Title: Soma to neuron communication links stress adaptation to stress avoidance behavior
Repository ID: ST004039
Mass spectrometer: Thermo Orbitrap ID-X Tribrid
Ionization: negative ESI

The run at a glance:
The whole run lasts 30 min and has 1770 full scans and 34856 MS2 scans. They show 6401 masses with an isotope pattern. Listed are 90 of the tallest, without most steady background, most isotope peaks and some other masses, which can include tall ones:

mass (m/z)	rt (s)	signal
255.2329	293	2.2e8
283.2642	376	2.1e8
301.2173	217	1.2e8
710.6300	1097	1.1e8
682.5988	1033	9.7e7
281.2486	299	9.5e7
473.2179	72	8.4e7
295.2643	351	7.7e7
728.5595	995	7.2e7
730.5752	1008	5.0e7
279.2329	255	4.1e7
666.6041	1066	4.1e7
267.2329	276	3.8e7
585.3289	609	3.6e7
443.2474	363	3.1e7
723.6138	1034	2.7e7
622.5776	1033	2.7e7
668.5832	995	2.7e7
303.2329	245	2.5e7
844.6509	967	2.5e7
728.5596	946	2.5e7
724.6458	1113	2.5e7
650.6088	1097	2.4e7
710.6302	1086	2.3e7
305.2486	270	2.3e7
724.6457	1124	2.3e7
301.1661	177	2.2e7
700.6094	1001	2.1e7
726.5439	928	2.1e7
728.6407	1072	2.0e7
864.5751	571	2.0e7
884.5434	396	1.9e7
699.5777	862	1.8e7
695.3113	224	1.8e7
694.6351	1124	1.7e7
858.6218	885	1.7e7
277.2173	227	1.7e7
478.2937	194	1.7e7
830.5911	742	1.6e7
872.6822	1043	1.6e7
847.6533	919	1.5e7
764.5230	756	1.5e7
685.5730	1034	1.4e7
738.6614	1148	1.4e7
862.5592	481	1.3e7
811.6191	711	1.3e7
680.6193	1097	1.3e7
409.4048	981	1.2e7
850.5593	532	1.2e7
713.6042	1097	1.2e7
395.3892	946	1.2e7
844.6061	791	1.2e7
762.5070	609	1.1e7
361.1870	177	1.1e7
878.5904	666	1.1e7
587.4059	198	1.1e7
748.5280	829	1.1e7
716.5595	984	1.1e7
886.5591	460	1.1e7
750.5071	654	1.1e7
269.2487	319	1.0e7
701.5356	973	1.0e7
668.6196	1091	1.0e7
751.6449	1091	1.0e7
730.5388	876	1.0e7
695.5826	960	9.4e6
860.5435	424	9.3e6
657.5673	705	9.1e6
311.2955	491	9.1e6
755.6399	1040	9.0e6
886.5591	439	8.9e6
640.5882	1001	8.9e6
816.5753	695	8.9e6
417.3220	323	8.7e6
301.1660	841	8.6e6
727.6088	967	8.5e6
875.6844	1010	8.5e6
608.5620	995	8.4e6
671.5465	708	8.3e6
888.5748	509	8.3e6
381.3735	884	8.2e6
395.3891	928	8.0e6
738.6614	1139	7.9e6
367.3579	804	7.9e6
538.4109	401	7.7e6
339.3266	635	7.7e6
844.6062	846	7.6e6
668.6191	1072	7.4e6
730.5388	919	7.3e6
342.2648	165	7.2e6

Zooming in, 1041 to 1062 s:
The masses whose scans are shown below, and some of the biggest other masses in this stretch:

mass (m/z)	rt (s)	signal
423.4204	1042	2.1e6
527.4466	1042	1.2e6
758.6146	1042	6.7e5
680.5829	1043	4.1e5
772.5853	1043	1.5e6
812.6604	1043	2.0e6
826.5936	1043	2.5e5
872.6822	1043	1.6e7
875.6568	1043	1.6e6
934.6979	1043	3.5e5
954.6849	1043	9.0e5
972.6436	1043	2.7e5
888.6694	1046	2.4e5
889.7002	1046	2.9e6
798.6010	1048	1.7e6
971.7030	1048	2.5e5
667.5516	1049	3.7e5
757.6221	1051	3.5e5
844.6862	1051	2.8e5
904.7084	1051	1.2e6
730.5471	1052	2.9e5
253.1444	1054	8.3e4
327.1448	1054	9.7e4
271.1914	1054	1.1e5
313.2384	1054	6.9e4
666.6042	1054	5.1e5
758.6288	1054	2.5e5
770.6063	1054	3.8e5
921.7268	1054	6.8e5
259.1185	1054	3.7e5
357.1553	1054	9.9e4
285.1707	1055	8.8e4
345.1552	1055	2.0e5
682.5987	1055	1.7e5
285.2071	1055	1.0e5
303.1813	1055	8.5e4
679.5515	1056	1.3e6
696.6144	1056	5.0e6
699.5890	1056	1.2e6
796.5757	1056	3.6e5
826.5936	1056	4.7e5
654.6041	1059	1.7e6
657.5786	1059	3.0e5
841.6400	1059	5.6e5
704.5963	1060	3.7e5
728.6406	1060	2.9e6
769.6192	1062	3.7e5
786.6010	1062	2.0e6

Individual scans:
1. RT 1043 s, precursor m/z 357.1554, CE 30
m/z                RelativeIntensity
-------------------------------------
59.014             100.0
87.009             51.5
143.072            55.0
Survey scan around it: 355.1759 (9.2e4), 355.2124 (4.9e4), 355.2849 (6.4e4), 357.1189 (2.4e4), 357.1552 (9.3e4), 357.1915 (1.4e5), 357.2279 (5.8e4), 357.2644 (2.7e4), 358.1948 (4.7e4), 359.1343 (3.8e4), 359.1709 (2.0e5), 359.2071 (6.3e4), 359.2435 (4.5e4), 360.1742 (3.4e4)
The ion is C17H25O8-. Confidence 0.96.
Peaks: m/z 59.014 C2H3O2-; m/z 87.009 C3H3O3-; m/z 143.072 C7H11O3-

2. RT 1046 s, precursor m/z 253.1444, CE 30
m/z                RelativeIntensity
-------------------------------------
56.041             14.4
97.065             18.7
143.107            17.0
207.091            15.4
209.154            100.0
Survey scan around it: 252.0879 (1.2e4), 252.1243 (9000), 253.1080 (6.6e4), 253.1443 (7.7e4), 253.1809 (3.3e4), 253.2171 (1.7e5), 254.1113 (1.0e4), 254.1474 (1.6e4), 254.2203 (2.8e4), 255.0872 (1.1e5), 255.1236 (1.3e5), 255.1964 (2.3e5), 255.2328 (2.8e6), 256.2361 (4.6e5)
Likely formula C14H22O4 ([M-H]-, ion C14H21O4-). Confidence 0.85. The spectrum may be mixed.
Candidates for C14H22O4 [M-H]-, with the chance of each: 26% C=C1C(=O)OC(CCCCCCCC)C1C(=O)O; 6% 4-methyl-2-octyl-5-oxo-2H-furan-3-carboxylic acid, CCCCCCCCC1OC(=O)C(C)=C1C(=O)O; 68% something else
Peaks: m/z 97.065 C6H9O-; m/z 209.154 C13H21O2-

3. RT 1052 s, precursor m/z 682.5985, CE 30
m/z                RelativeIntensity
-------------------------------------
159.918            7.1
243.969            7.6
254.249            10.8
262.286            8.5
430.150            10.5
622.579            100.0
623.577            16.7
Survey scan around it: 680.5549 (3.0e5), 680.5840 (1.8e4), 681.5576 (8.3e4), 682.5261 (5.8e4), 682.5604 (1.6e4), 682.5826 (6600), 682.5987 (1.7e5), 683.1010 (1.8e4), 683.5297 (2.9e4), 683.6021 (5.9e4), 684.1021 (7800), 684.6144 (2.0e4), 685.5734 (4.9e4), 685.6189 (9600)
The ion is C41H80NO6-. This scan alone may not settle the call. Confidence 0.91.
Peaks: m/z 254.249 C16H32NO-; m/z 622.579 C39H76NO4-

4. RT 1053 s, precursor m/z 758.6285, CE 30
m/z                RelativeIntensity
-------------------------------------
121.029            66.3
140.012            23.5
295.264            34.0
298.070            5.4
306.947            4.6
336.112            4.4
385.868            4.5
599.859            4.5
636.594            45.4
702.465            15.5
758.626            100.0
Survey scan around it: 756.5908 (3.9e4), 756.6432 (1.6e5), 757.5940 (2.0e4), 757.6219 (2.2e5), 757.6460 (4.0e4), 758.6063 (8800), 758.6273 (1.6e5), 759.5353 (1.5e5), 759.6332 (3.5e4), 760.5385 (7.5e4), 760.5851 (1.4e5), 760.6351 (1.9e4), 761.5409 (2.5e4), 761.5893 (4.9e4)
Tentative composition C43H86N2O6P-. The selected precursor is its M+1 isotope peak. Confidence 0.59.

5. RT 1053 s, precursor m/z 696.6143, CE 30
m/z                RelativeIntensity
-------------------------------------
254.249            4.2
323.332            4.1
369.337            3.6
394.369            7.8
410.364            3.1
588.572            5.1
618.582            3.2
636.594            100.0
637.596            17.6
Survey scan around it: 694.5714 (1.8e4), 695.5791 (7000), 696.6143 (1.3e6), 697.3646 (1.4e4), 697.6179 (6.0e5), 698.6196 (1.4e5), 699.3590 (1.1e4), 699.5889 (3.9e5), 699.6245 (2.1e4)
The ion is C42H82NO6-. Confidence 1.00.
Peaks: m/z 254.249 C16H32NO-; m/z 323.332 C22H43O-; m/z 394.369 C25H48NO2-; m/z 588.572 C39H74NO2-; m/z 636.594 C40H78NO4-

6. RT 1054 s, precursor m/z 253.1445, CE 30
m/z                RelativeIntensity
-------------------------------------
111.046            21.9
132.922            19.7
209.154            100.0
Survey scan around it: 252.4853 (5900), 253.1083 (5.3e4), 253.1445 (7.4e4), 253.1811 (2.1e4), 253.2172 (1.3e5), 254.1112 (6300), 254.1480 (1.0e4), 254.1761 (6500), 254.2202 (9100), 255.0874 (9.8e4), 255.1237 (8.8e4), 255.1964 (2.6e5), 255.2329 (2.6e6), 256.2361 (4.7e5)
Likely formula C14H22O4 ([M-H]-, ion C14H21O4-). Confidence 0.78. The spectrum may be mixed.
Candidates for C14H22O4 [M-H]-, with the chance of each: 26% C=C1C(=O)OC(CCCCCCCC)C1C(=O)O; 5% 4-methyl-2-octyl-5-oxo-2H-furan-3-carboxylic acid, CCCCCCCCC1OC(=O)C(C)=C1C(=O)O; 69% something else
Peaks: m/z 111.046 C6H7O2-; m/z 209.154 C13H21O2-

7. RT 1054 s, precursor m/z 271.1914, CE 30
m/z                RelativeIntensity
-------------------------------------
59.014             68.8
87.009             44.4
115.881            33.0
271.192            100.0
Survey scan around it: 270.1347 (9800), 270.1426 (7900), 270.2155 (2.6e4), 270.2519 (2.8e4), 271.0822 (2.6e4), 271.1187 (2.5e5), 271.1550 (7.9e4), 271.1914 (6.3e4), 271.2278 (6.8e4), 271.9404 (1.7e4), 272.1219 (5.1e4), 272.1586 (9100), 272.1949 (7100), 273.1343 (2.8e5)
The ion is C15H27O4-. Confidence 0.93.
Peaks: m/z 59.014 C2H3O2-; m/z 87.009 C3H3O3-; m/z 271.192 C15H27O4- (precursor)

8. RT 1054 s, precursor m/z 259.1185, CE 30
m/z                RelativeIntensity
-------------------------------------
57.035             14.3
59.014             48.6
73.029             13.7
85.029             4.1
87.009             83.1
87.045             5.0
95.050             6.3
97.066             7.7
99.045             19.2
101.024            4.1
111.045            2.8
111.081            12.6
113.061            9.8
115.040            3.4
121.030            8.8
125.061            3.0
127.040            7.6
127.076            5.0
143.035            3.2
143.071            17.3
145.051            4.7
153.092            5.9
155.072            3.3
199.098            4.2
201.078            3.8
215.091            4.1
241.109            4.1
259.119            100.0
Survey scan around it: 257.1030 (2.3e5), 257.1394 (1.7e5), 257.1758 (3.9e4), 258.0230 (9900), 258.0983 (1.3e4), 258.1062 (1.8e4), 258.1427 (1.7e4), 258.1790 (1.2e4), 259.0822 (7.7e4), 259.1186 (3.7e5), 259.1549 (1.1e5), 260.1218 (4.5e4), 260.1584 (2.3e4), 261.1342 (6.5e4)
The ion is C12H19O6-. Confidence 1.00.
Peaks: m/z 57.035 C3H5O-; m/z 59.014 C2H3O2-; m/z 73.029 C3H5O2-; m/z 85.029 C4H5O2-; m/z 87.009 C3H3O3-; m/z 87.045 C4H7O2-; m/z 95.050 C6H7O-; m/z 97.066 C6H9O-; m/z 99.045 C5H7O2-; m/z 101.024 C4H5O3-; m/z 111.081 C7H11O-; m/z 113.061 C6H9O2-; m/z 115.040 C5H7O3-; m/z 121.030 C7H5O2-; m/z 127.040 C6H7O3-; m/z 127.076 C7H11O2-; m/z 143.071 C7H11O3-; m/z 145.051 C6H9O4-; m/z 153.092 C9H13O2-; m/z 155.072 C8H11O3-; m/z 199.098 C10H15O4-; m/z 201.078 C9H13O5-; m/z 259.119 C12H19O6- (precursor)

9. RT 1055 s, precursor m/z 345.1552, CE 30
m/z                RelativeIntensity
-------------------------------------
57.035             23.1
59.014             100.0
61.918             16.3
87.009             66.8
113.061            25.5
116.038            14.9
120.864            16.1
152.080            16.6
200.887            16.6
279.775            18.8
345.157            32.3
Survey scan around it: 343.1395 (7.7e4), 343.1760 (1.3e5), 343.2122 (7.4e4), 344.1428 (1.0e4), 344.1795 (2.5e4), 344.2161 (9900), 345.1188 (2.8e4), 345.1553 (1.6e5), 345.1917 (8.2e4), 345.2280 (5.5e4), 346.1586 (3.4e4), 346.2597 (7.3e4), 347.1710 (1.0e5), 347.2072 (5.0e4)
The ion is C16H25O8-. Confidence 0.97.
Peaks: m/z 57.035 C3H5O-; m/z 59.014 C2H3O2-; m/z 87.009 C3H3O3-; m/z 113.061 C6H9O2-; m/z 345.157 C16H25O8- (precursor)

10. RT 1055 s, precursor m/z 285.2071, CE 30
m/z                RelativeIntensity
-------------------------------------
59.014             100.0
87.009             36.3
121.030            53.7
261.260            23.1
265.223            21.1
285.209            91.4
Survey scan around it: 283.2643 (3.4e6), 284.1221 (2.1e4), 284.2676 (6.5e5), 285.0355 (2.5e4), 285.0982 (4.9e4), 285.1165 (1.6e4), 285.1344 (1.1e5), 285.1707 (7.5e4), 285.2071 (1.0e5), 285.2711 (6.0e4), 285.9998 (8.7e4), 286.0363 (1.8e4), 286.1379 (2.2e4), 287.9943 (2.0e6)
The ion is C16H29O4-. Confidence 0.95.
Peaks: m/z 59.014 C2H3O2-; m/z 87.009 C3H3O3-; m/z 121.030 C7H5O2-; m/z 285.209 C16H29O4- (precursor)

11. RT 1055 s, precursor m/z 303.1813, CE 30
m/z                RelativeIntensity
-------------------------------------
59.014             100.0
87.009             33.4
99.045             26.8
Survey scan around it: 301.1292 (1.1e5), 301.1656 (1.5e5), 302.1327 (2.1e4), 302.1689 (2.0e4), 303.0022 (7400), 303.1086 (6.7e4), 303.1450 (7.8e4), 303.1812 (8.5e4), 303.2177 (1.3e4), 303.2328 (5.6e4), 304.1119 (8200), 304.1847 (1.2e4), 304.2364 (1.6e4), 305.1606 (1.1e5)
The ion is C15H27O6-. Confidence 0.98.
Peaks: m/z 59.014 C2H3O2-; m/z 87.009 C3H3O3-; m/z 99.045 C5H7O2-

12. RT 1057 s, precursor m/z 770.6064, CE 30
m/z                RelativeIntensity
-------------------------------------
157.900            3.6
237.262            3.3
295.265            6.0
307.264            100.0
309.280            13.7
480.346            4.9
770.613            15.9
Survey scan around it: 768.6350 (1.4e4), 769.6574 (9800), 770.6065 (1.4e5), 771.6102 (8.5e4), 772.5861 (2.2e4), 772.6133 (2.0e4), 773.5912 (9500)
Tentative composition C44H85NO7P-.
Peaks: m/z 307.264 C20H35O2-; m/z 309.280 C20H37O2-; m/z 480.346 C24H51NO6P-; m/z 770.613 C44H85NO7P- (precursor)

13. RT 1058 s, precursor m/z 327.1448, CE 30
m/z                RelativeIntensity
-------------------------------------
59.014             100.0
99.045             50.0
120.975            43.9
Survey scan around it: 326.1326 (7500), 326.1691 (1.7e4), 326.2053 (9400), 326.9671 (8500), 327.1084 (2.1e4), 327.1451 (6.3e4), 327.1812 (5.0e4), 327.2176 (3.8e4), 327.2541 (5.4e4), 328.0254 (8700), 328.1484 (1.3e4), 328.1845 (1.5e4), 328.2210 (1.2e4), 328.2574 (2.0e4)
Tentative composition C16H23O7-. Confidence 0.72. The spectrum may be mixed.
Peaks: m/z 59.014 C2H3O2-; m/z 99.045 C5H7O2-

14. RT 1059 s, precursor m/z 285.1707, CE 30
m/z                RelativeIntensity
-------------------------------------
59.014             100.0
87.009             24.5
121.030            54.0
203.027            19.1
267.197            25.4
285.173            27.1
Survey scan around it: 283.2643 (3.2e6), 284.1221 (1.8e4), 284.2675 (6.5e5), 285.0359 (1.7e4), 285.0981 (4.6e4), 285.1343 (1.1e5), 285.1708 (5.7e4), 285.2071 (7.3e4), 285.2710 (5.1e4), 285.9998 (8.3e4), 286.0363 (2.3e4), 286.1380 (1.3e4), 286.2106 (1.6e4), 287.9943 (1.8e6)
Tentative composition C15H25O5-. Confidence 0.57. The spectrum may be mixed.
Peaks: m/z 59.014 C2H3O2-; m/z 87.009 C3H3O3-; m/z 121.030 C7H5O2-; m/z 285.173 C15H25O5- (precursor)

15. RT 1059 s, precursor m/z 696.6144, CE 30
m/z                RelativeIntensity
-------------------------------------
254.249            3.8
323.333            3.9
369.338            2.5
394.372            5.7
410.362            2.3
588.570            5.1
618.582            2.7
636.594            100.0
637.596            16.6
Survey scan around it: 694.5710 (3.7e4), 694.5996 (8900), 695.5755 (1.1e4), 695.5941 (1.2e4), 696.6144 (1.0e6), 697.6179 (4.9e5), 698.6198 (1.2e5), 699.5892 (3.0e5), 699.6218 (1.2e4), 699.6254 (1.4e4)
The ion is C42H82NO6-. Confidence 1.00.
Peaks: m/z 636.594 C40H78NO4-

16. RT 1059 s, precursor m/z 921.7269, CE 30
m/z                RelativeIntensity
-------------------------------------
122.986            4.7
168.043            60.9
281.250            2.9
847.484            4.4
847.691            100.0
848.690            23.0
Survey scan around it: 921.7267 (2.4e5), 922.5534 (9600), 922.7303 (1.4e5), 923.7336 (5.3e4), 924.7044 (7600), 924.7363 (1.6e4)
Tentatively the lipid SM 43:0;O4 (C48H99N2O8P, [M+CH3COO]-). Confidence 0.65.
Peaks: m/z 122.986 C2H4O4P-; m/z 168.043 C4H11NO4P-; m/z 847.691 C47H96N2O8P-

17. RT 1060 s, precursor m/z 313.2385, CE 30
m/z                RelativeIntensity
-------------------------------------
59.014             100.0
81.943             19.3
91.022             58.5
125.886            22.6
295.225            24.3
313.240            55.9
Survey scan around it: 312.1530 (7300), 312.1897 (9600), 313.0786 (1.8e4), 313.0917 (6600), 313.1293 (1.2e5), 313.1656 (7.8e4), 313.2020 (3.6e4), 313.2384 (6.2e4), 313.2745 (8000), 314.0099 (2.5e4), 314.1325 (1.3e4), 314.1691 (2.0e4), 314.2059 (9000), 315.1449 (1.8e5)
The ion is C18H33O4-. The spectrum may be mixed.

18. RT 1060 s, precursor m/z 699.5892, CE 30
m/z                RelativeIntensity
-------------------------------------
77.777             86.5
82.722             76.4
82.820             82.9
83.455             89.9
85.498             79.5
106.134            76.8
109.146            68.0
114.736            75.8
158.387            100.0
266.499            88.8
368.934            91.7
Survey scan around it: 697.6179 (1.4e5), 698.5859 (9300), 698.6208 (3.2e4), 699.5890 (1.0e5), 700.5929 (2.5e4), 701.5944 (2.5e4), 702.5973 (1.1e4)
Reads as inorganic or metal-containing ion. This scan alone may not settle the call. Confidence 0.78.

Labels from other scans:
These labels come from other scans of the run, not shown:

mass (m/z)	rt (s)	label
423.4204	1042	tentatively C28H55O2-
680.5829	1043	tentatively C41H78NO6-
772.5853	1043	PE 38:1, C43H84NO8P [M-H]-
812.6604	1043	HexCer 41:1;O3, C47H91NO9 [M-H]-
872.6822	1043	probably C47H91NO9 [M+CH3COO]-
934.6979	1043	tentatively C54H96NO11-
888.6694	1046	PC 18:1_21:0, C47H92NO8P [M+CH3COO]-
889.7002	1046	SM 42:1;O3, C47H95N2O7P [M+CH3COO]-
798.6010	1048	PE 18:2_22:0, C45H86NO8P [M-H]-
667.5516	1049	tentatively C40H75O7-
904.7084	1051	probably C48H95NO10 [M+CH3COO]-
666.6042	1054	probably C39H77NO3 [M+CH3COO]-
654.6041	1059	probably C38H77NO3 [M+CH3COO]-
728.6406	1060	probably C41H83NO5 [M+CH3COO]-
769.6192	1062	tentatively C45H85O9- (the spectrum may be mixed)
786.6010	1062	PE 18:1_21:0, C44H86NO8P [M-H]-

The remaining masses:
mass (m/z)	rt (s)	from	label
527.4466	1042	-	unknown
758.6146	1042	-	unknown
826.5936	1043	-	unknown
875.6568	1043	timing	probably [M+NO3]- of the molecule that gives 812.6604 (HexCer 41:1;O3)
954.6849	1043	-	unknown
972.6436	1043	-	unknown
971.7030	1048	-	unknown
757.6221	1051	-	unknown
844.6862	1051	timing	probably [M-H]- of the molecule that gives 904.7084 (C48H95NO10)
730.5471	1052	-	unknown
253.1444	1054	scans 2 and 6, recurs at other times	probably C14H22O4 [M-H]- (the spectrum may be mixed) (perhaps background, or a peak's tail)
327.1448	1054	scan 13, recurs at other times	tentatively C16H23O7- (the spectrum may be mixed) (perhaps background, or a peak's tail)
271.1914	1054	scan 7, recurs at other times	C15H27O4- (perhaps background, or a peak's tail)
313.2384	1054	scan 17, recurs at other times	probably C18H33O4- (the spectrum may be mixed) (perhaps background, or a peak's tail)
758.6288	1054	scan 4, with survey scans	probably an isotope peak of 757.6221
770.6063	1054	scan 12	tentatively C44H85NO7P-
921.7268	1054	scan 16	tentatively SM 43:0;O4, C48H99N2O8P [M+CH3COO]-
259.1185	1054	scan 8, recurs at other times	C12H19O6- (perhaps background, or a peak's tail)
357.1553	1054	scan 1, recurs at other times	C17H25O8- (perhaps background, or a peak's tail)
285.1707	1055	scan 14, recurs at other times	tentatively C15H25O5- (the spectrum may be mixed) (perhaps background, or a peak's tail)
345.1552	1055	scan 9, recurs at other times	C16H25O8- (perhaps background, or a peak's tail)
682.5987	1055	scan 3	probably C41H80NO6-
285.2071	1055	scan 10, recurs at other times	C16H29O4- (perhaps background, or a peak's tail)
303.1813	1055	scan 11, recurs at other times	C15H27O6- (perhaps background, or a peak's tail)
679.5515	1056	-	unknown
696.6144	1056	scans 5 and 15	C42H82NO6-
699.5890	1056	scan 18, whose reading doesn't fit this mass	unknown
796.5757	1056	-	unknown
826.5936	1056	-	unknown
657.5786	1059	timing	probably [M+NO3]- of the molecule that gives 654.6041 (C38H77NO3)
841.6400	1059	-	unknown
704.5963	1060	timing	probably [M+Cl]- of the molecule that gives 728.6406 (C41H83NO5)

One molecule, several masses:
- At 1043 s, 2 masses probably come from one molecule, HexCer 41:1;O3 (C47H91NO9): 812.6604 [M-H]- and 875.6568 [M+NO3]-.
- At 1051 s, 2 masses probably come from one molecule, C48H95NO10: 904.7084 [M+CH3COO]- and 844.6862 [M-H]-.
- At 1059 s, 2 masses probably come from one molecule, C38H77NO3: 654.6041 [M+CH3COO]- and 657.5786 [M+NO3]-.
- At 1060 s, 2 masses probably come from one molecule, C41H83NO5: 728.6406 [M+CH3COO]- and 704.5963 [M+Cl]-.